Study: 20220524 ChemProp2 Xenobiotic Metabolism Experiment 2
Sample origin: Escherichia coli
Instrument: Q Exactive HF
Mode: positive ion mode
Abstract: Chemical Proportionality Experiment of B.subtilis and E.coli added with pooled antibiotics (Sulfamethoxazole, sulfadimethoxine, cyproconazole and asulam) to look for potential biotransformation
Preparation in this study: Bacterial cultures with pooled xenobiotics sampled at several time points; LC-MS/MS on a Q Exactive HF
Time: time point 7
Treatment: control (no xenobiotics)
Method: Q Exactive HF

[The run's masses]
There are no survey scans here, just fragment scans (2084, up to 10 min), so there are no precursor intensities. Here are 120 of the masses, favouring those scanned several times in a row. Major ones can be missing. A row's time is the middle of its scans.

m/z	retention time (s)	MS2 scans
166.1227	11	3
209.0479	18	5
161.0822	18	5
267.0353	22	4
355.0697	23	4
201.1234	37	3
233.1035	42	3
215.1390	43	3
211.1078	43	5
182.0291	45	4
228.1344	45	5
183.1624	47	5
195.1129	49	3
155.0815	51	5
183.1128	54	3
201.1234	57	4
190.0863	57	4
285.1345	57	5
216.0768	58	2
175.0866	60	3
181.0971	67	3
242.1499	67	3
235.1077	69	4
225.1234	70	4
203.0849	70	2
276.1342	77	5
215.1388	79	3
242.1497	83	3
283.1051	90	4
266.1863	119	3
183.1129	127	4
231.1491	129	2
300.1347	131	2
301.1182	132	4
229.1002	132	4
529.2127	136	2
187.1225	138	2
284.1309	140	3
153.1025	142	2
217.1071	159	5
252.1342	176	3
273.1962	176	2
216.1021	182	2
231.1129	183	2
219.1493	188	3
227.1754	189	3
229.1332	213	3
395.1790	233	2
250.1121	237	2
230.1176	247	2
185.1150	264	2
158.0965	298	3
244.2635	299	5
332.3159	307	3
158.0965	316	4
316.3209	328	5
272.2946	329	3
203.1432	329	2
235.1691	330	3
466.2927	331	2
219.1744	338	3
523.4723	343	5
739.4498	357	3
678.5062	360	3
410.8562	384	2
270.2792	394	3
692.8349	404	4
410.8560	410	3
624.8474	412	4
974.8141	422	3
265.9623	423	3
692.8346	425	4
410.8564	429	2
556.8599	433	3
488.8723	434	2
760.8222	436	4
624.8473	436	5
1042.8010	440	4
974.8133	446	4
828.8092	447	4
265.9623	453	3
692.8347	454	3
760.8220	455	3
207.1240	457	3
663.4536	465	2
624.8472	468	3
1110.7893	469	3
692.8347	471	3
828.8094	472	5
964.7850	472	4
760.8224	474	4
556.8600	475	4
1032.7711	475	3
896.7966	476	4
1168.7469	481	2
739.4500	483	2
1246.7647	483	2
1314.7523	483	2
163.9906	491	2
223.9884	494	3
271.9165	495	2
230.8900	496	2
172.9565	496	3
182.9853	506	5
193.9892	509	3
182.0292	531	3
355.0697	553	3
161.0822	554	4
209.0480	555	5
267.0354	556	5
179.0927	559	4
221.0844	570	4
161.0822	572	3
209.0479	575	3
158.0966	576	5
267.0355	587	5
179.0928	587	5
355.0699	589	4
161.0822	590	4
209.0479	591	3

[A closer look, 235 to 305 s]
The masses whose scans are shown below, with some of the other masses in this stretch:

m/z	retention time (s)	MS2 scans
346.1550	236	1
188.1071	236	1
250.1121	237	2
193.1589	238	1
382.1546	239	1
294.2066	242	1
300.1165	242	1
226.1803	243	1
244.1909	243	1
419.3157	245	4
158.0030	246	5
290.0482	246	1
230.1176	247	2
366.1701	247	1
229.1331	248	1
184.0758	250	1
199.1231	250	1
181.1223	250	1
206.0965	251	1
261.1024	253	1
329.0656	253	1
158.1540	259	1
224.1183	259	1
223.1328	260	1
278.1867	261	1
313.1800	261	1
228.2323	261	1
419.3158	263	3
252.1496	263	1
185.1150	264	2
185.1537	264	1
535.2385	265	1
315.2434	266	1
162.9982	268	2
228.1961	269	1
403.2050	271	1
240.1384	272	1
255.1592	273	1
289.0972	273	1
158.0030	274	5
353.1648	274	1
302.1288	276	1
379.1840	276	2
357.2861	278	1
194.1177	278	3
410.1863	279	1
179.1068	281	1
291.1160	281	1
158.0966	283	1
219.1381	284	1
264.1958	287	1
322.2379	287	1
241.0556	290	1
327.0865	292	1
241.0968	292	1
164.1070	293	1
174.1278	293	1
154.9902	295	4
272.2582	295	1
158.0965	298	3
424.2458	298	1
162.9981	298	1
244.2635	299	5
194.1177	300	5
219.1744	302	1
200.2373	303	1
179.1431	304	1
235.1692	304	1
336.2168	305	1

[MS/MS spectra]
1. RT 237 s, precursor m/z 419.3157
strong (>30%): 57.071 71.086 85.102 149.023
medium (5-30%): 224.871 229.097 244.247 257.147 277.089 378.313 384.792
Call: Ion C26H43O4+, likely [M+H]+ of C26H42O4; structure open. Estimated probability 0.96. Likely class: Benzene and substituted derivatives.
Peaks: 57.071 = C4H9+ | 71.086 = C5H11+ | 85.102 = C6H13+ | 149.023 = C8H5O3+

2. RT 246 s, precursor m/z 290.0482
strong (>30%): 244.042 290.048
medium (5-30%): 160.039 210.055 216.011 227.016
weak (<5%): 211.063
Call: Ion C14H12NO4S+, likely [M+H]+ of C14H11NO4S; structure open. Estimated probability 0.87.
Peaks: 160.039 = C9H6NO2+ | 210.055 = C13H8NO2+ (loss of CH4O2S) | 216.011 = C11H6NO2S+ (loss of C3H6O2) | 227.016 = C13H7O2S+ (loss of CH5NO2) | 244.042 = C13H10NO2S+ (loss of CH2O2) | 290.048 = C14H12NO4S+ (precursor)

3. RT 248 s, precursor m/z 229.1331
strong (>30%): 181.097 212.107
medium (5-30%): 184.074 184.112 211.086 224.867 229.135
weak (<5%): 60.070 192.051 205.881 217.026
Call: Best ion formula, uncertain: C14H17N2O+. This spectrum alone may not be enough to confirm it. Estimated probability 0.53.
Peaks: 184.112 = C13H14N+ (loss of CH3NO) | 212.107 = C14H14NO+ (loss of NH3) | 229.135 = C14H17N2O+ (precursor)

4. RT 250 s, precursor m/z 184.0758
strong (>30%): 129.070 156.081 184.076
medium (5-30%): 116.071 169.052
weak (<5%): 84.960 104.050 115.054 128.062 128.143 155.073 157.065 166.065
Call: Composition C12H10NO+; not identified further. Estimated probability 1.00.
Peaks: 115.054 = C9H7+ (loss of C3H3NO) | 129.070 = C10H9+ (loss of C2HNO) | 156.081 = C11H10N+ (loss of CO) | 166.065 = C12H8N+ (loss of H2O) | 169.052 = C11H7NO+• | 184.076 = C12H10NO+ (precursor)

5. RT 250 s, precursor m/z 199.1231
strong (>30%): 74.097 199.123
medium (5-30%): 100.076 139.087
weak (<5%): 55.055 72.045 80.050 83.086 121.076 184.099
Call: Ion C13H15N2+, likely [M+H]+ of C13H14N2; structure open.

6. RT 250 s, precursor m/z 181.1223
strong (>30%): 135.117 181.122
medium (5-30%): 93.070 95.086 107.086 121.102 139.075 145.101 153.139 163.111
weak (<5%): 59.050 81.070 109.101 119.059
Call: [M+H]+ of C11H16O2; best candidate, uncertain: Dihydroactinidiolide, CC1(C)CCCC2(C)OC(=O)C=C12. Estimated probability 0.58. Likely class: Benzofurans.
Candidates for C11H16O2 [M+H]+, with the chance of each: Dihydroactinidiolide, CC1(C)CCCC2(C)OC(=O)C=C12 58% | 2-(3,3-dimethyl-2-bicyclo[2.2.1]heptanylidene)acetic acid, CC1(C)C(=CC(=O)O)C2CCC1C2 3% | something else 39%
Peaks: 59.050 = C3H7O+ | 81.070 = C6H9+ | 93.070 = C7H9+ (loss of C4H8O2) | 95.086 = C7H11+ (loss of C4H6O2) | 107.086 = C8H11+ (loss of C3H6O2) | 109.101 = C8H13+ (loss of C3H4O2) | 121.102 = C9H13+ (loss of C2H4O2) | 135.117 = C10H15+ (loss of CH2O2) | 139.075 = C8H11O2+ (loss of C3H6) | 145.101 = C11H13+ (loss of 2 H2O) | 163.111 = C11H15O+ (loss of H2O) | 181.122 = C11H17O2+ (precursor)

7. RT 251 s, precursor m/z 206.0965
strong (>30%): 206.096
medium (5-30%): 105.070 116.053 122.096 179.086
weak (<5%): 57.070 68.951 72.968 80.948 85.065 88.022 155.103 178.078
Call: Composition C15H12N+; not identified further.

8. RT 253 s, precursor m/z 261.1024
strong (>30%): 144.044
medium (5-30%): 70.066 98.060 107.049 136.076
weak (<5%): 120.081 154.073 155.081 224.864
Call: Ion C17H13N2O+, likely [M+H]+ of C17H12N2O; structure open. Estimated probability 0.71.
Peaks: 107.049 = C7H7O+ | 144.044 = C9H6NO+

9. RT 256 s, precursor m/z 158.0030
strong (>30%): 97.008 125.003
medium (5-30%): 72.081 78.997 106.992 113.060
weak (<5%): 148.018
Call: Not annotated.

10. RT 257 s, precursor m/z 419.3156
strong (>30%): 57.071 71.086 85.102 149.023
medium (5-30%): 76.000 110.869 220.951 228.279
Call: Ion C26H43O4+, likely [M+H]+ of C26H42O4; structure open. Estimated probability 0.97. Likely class: Benzene and substituted derivatives.
Peaks: 57.071 = C4H9+ | 71.086 = C5H11+ | 85.102 = C6H13+ | 149.023 = C8H5O3+

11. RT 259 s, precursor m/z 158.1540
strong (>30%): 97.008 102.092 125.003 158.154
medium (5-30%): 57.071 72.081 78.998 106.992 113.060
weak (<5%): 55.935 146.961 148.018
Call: Ion C9H20NO+, likely [M+H]+ of C9H19NO; structure open.

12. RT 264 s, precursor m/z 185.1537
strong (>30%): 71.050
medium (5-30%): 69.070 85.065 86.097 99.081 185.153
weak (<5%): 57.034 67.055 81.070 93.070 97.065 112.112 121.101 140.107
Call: Composition C11H21O2+; not identified further. Estimated probability 1.00.
Peaks: 69.070 = C5H9+ | 71.050 = C4H7O+ | 81.070 = C6H9+ | 85.065 = C5H9O+ | 99.081 = C6H11O+ (loss of C5H10O) | 185.153 = C11H21O2+ (precursor)

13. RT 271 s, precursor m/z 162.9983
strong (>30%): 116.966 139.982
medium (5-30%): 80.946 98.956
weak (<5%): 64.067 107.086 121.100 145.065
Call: Likely inorganic or metal-containing ion. Estimated probability 0.80.

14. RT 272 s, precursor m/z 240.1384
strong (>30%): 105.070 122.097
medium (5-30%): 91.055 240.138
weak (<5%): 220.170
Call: Likely 2-phenyl-N-(2-phenylethyl)acetamide, O=C(Cc1ccccc1)NCCc1ccccc1 (C16H17NO, [M+H]+). Estimated probability 0.72. Likely class: Benzene and substituted derivatives.
Candidates for C16H17NO [M+H]+, with the chance of each: 2-phenyl-N-(2-phenylethyl)acetamide, O=C(Cc1ccccc1)NCCc1ccccc1 72% | something else 28%
Peaks: 91.055 = C7H7+ benzyl/tropylium | 105.070 = C8H9+ from *CCc1ccccc1 | 122.097 = C8H12N+ from *NCCc1ccccc1 | 240.138 = C16H18NO+ (precursor)

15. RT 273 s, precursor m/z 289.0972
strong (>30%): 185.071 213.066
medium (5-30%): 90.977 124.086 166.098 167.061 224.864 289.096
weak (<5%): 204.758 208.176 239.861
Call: [M+H]+ of C18H12N2O2; best candidate, uncertain: Eudistomin y1, O=C(c1ccc(O)cc1)c1nccc2c1[nH]c1ccccc12. Estimated probability 0.52.
Candidates for C18H12N2O2 [M+H]+, with the chance of each: Eudistomin y1, O=C(c1ccc(O)cc1)c1nccc2c1[nH]c1ccccc12 52% | something else 48%
Peaks: 167.061 = C11H7N2+ | 185.071 = C11H9N2O+ | 213.066 = C12H9N2O2+ (loss of C6H4) | 289.096 = C18H13N2O2+ (precursor)

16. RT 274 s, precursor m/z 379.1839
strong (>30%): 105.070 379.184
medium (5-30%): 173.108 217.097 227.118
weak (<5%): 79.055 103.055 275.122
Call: Ion C23H27N2OS+, likely [M+H]+ of C23H26N2OS; structure open. Estimated probability 0.75.
Peaks: 105.070 = C8H9+ | 173.108 = C11H13N2+ | 227.118 = C14H15N2O+ | 379.184 = C23H27N2OS+ (precursor)

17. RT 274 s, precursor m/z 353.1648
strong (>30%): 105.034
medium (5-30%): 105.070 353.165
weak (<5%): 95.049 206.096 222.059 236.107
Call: Composition C24H21N2O+; not identified further. Estimated probability 0.98.
Peaks: 105.034 = C7H5O+ | 105.070 = C8H9+ | 353.165 = C24H21N2O+ (precursor)

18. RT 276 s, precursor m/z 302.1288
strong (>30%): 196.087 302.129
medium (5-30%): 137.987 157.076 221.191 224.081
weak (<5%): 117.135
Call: Best ion formula, uncertain: C19H16N3O+. Estimated probability 0.80.
Peaks: 157.076 = C10H9N2+ | 196.087 = C12H10N3+ | 224.081 = C13H10N3O+ (loss of C6H6) | 302.129 = C19H16N3O+ (precursor)

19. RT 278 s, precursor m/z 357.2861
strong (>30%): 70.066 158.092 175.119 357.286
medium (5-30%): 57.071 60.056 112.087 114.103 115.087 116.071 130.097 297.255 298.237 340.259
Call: Tentatively Arg-C12:0, CCCCCCCCCCCC(=O)NC(CCCNC(=N)N)C(=O)O or a related isomer (C18H36N4O3, [M+H]+). Estimated probability 0.67. Likely class: Carboxylic acids and derivatives.
Peaks: 57.071 = C4H9+ | 70.066 = C4H8N+ | 112.087 = C5H10N3+ | 114.103 = C5H12N3+ | 115.087 = C5H11N2O+ | 116.071 = C5H10NO2+ | 130.097 = C5H12N3O+ | 158.092 = C6H12N3O2+ | 175.119 = C6H15N4O2+ | 298.237 = C17H32NO3+ (loss of CH5N3) | 340.259 = C18H34N3O3+ (loss of NH3) | 357.286 = C18H37N4O3+ (precursor)

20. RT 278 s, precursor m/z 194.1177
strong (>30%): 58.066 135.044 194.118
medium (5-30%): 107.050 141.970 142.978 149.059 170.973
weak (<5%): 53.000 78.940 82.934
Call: [M]+ of C11H16NO2; best candidate, uncertain: (4-carboxyphenyl)methyl-trimethylazanium, C[N+](C)(C)Cc1ccc(C(=O)O)cc1. Estimated probability 0.55.
Candidates for C11H16NO2 [M]+, with the chance of each: (4-carboxyphenyl)methyl-trimethylazanium, C[N+](C)(C)Cc1ccc(C(=O)O)cc1 55% | (3-carboxyphenyl)methyl-trimethylazanium, C[N+](C)(C)Cc1cccc(C(=O)O)c1 6% | something else 39%
Peaks: 58.066 = C3H8N+ | 107.050 = C7H7O+ (loss of C4H9NO) | 135.044 = C8H7O2+ (loss of C3H9N) | 149.059 = C9H9O2+ (loss of C2H7N) | 194.118 = C11H16NO2+ (precursor)

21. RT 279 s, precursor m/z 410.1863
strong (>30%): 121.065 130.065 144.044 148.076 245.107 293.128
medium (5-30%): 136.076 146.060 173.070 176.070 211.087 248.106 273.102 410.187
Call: Ion C26H24N3O2+, likely [M+H]+ of C26H23N3O2; structure open. Estimated probability 0.83.
Peaks: 121.065 = C8H9O+ | 130.065 = C9H8N+ | 136.076 = C8H10NO+ | 144.044 = C9H6NO+ | 146.060 = C9H8NO+ | 148.076 = C9H10NO+ | 173.070 = C10H9N2O+ | 176.070 = C10H10NO2+ | 211.087 = C13H11N2O+ | 245.107 = C17H13N2+ | 273.102 = C18H13N2O+ | 293.128 = C18H17N2O2+ | 410.187 = C26H24N3O2+ (precursor)

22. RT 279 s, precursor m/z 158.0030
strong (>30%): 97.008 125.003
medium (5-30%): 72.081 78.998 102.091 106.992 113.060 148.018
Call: No confident match or formula.

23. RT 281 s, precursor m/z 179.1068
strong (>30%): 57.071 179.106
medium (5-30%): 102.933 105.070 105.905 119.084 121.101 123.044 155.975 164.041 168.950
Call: Ion C11H15O2+, likely [M+H]+ of C11H14O2; structure open. Estimated probability 0.96.
Candidates for C11H14O2 [M+H]+, with the chance of each: 4-tert-Butylbenzoic acid, CC(C)(C)c1ccc(C(=O)O)cc1 31% | 5-tert-butyl-2-hydroxybenzaldehyde, CC(C)(C)c1ccc(O)c(C=O)c1 4% | something else 65%
Peaks: 57.071 = C4H9+ | 105.070 = C8H9+ (loss of C3H6O2) | 121.101 = C9H13+ (loss of C2H2O2) | 123.044 = C7H7O2+ (loss of C4H8) | 179.106 = C11H15O2+ (precursor)

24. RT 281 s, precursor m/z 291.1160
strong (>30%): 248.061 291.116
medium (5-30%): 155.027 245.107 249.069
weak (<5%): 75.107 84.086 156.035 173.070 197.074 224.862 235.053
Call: Composition C15H19N2O2S+; not identified further. Estimated probability 0.98.
Peaks: 155.027 = C6H7N2OS+ | 197.074 = C9H13N2OS+ (loss of C6H6O) | 235.053 = C11H11N2O2S+ (loss of C4H8) | 248.061 = C12H12N2O2S+• | 249.069 = C12H13N2O2S+ (loss of C3H6) | 291.116 = C15H19N2O2S+ (precursor)

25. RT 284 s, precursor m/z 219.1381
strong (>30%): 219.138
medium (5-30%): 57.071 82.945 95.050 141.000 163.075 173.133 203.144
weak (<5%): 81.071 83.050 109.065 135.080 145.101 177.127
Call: Mass differences fit C2H2O to 177.127, CH2O2 to 173.133, C4H8 to 163.075. Low-mass fragments fit 173.133 C13H17+, 109.065 C7H9O+, 95.050 C6H7O+.

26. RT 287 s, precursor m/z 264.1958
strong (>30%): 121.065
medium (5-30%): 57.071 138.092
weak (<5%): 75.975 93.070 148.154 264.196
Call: [M+H]+ of C16H25NO2: N-[2-(4-hydroxyphenyl)ethyl]octanamide, CCCCCCCC(=O)NCCc1ccc(O)cc1. Estimated probability 0.92. Likely class: Phenols.
Candidates for C16H25NO2 [M+H]+, with the chance of each: N-[2-(4-hydroxyphenyl)ethyl]octanamide, CCCCCCCC(=O)NCCc1ccc(O)cc1 92% | something else 8%
Peaks: 57.071 = C4H9+ from *CCCC | 121.065 = C8H9O+ | 138.092 = C8H12NO+ | 264.196 = C16H26NO2+ (precursor)

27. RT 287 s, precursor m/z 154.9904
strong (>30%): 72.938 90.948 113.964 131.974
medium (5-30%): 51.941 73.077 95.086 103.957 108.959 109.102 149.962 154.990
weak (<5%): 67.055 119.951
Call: Likely inorganic or metal-containing ion. Estimated probability 0.80.

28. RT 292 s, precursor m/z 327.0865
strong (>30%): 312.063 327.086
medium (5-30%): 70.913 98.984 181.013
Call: Ion C18H15O6+, likely [M+H]+ of C18H14O6; structure open. Estimated probability 0.96.
Candidates for C18H14O6 [M+H]+, with the chance of each: COc1ccc(-c2cc(=O)c3c(OC)c4c(cc3o2)OCO4)cc1 (in silico) 15% | Irisolone methyl ether, COc1ccc(-c2coc3cc4c(c(OC)c3c2=O)OCO4)cc1 4% | Tlatlancuayin, COc1ccccc1-c1coc2cc3c(c(OC)c2c1=O)OCO3 4% | something else 77%
Peaks: 181.013 = C8H5O5+ | 312.063 = C17H12O6+• | 327.086 = C18H15O6+ (precursor)

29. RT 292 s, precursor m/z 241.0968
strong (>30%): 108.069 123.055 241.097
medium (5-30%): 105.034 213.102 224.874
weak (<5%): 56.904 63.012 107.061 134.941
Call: Ion C14H13N2O2+, likely [M+H]+ of C14H12N2O2; structure open. Estimated probability 0.84.
Candidates for C14H12N2O2 [M+H]+, with the chance of each: 1-(3,4-diaminophenyl)-2-phenylethane-1,2-dione, Nc1ccc(C(=O)C(=O)c2ccccc2)cc1N 41% | 1-(3,5-diaminophenyl)-2-phenylethane-1,2-dione, Nc1cc(N)cc(C(=O)C(=O)c2ccccc2)c1 12% | something else 47%
Peaks: 105.034 = C7H5O+ | 107.061 = C6H7N2+ | 108.069 = C6H8N2+• | 123.055 = C6H7N2O+ | 213.102 = C13H13N2O+ (loss of CO) | 241.097 = C14H13N2O2+ (precursor)

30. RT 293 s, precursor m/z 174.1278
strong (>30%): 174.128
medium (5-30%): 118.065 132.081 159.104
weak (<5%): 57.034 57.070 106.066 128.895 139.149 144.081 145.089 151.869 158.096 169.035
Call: Likely 2,2,4-Trimethyl-1,2-dihydroquinoline, CC1=CC(C)(C)Nc2ccccc21 (C12H15N, [M+H]+). Estimated probability 0.85.
Candidates for C12H15N [M+H]+, with the chance of each: 2,2,4-Trimethyl-1,2-dihydroquinoline, CC1=CC(C)(C)Nc2ccccc21 85% | something else 15%
Peaks: 57.070 = C4H9+ | 106.066 = C7H8N+ (loss of C5H8) | 118.065 = C8H8N+ (loss of C4H8) | 132.081 = C9H10N+ (loss of C3H6) | 144.081 = C10H10N+ (loss of C2H6) | 145.089 = C10H11N+• | 158.096 = C11H12N+ (loss of CH4) | 159.104 = C11H13N+• | 174.128 = C12H16N+ (precursor)

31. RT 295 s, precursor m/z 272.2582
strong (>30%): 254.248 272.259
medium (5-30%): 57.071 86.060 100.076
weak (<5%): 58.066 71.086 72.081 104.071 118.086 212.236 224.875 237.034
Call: Ion C16H34NO2+, likely [M+H]+ of C16H33NO2; structure open. Estimated probability 0.80.
Candidates for C16H33NO2 [M+H]+, with the chance of each: CCCCCCCCCCCCN1CCOC(O)C1 (in silico) 11% | something else 89%
Peaks: 57.071 = C4H9+ | 86.060 = C4H8NO+ | 100.076 = C5H10NO+ | 254.248 = C16H32NO+ (loss of H2O) | 272.259 = C16H34NO2+ (precursor)

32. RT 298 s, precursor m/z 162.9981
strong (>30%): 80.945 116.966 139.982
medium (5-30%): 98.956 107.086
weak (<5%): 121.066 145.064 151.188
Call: Likely inorganic or metal-containing ion. Estimated probability 0.80.

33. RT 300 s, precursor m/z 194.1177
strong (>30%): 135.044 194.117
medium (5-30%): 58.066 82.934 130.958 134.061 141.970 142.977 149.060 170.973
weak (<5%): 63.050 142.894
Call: Composition C11H16NO2+; not identified further. This scan alone may not settle the call. Estimated probability 0.98.
Peaks: 58.066 = C3H8N+ | 134.061 = C8H8NO+ (loss of C3H8O) | 135.044 = C8H7O2+ (loss of C3H9N) | 149.060 = C9H9O2+ (loss of C2H7N) | 194.117 = C11H16NO2+ (precursor)

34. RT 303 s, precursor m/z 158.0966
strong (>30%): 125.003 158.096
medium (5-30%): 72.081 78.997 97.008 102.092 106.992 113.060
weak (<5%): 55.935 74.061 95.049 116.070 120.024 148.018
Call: No confident match or formula.

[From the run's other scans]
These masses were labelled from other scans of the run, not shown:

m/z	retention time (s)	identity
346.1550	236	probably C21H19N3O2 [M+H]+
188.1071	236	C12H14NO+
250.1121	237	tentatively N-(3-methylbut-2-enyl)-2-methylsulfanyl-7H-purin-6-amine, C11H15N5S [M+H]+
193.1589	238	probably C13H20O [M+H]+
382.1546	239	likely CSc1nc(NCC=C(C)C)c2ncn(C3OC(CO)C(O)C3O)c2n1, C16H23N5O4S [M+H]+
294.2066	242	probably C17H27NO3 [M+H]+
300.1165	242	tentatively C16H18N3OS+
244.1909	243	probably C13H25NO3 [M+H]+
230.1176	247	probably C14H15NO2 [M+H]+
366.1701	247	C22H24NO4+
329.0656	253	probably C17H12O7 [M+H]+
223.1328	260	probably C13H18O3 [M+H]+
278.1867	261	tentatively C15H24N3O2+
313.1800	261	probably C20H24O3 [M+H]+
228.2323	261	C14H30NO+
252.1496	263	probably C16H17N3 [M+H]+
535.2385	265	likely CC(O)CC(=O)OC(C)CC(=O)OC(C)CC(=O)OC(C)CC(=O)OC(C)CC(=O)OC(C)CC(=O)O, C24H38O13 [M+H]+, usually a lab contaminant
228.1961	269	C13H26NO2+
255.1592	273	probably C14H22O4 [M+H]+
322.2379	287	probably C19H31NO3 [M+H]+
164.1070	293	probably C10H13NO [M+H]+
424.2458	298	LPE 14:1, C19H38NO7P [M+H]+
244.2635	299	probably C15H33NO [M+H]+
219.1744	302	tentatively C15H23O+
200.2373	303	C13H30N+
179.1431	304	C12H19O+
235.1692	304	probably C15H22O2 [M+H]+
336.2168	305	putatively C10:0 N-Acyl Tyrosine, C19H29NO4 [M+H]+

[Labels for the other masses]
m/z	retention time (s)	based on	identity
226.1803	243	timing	probably [M+H-H2O]+ of the molecule that gives 244.1909 (C13H25NO3)
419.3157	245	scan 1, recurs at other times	probably C26H42O4 [M+H]+ (perhaps background, or a peak's tail)
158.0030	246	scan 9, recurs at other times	unassigned (perhaps background, or a peak's tail)
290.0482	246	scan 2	probably C14H11NO4S [M+H]+
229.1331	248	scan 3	tentatively C14H17N2O+
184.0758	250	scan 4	C12H10NO+
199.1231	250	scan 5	probably C13H14N2 [M+H]+
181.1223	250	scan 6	tentatively Dihydroactinidiolide, C11H16O2 [M+H]+
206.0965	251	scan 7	probably C15H12N+
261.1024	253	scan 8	probably C17H12N2O [M+H]+
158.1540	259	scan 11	probably C9H19NO [M+H]+
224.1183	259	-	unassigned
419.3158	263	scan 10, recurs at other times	probably C26H42O4 [M+H]+ (perhaps background, or a peak's tail)
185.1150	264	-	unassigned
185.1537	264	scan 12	C11H21O2+
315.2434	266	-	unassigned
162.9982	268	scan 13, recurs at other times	probably an inorganic or metal-containing ion (perhaps background, or a peak's tail)
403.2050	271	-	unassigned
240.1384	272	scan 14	likely 2-phenyl-N-(2-phenylethyl)acetamide, C16H17NO [M+H]+
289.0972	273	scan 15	tentatively Eudistomin y1, C18H12N2O2 [M+H]+
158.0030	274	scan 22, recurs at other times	unassigned (perhaps background, or a peak's tail)
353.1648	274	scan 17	C24H21N2O+
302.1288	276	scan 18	tentatively C19H16N3O+
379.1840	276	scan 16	probably C23H26N2OS [M+H]+
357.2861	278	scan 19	tentatively Arg-C12:0 or an isomer, C18H36N4O3 [M+H]+
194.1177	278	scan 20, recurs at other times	tentatively (4-carboxyphenyl)methyl-trimethylazanium, C11H16NO2 [M]+, usually a lab contaminant (perhaps background, or a peak's tail)
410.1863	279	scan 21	probably C26H23N3O2 [M+H]+
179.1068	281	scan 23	probably C11H14O2 [M+H]+
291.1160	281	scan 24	C15H19N2O2S+
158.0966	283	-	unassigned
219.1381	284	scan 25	unassigned
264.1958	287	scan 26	N-[2-(4-hydroxyphenyl)ethyl]octanamide, C16H25NO2 [M+H]+
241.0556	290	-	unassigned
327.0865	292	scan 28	probably C18H14O6 [M+H]+
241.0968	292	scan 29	probably C14H12N2O2 [M+H]+
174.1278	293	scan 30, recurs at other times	likely 2,2,4-Trimethyl-1,2-dihydroquinoline, C12H15N [M+H]+, usually a lab contaminant (perhaps background, or a peak's tail)
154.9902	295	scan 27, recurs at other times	probably an inorganic or metal-containing ion (perhaps background, or a peak's tail)
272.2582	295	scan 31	probably C16H33NO2 [M+H]+
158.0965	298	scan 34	unassigned
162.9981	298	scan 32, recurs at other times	probably an inorganic or metal-containing ion (perhaps background, or a peak's tail)
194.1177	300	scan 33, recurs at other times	probably C11H16NO2+ (perhaps background, or a peak's tail)

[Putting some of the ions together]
- At 243 s, 2 masses probably come from one molecule, C13H25NO3: 244.1909 [M+H]+ and 226.1803 [M+H-H2O]+.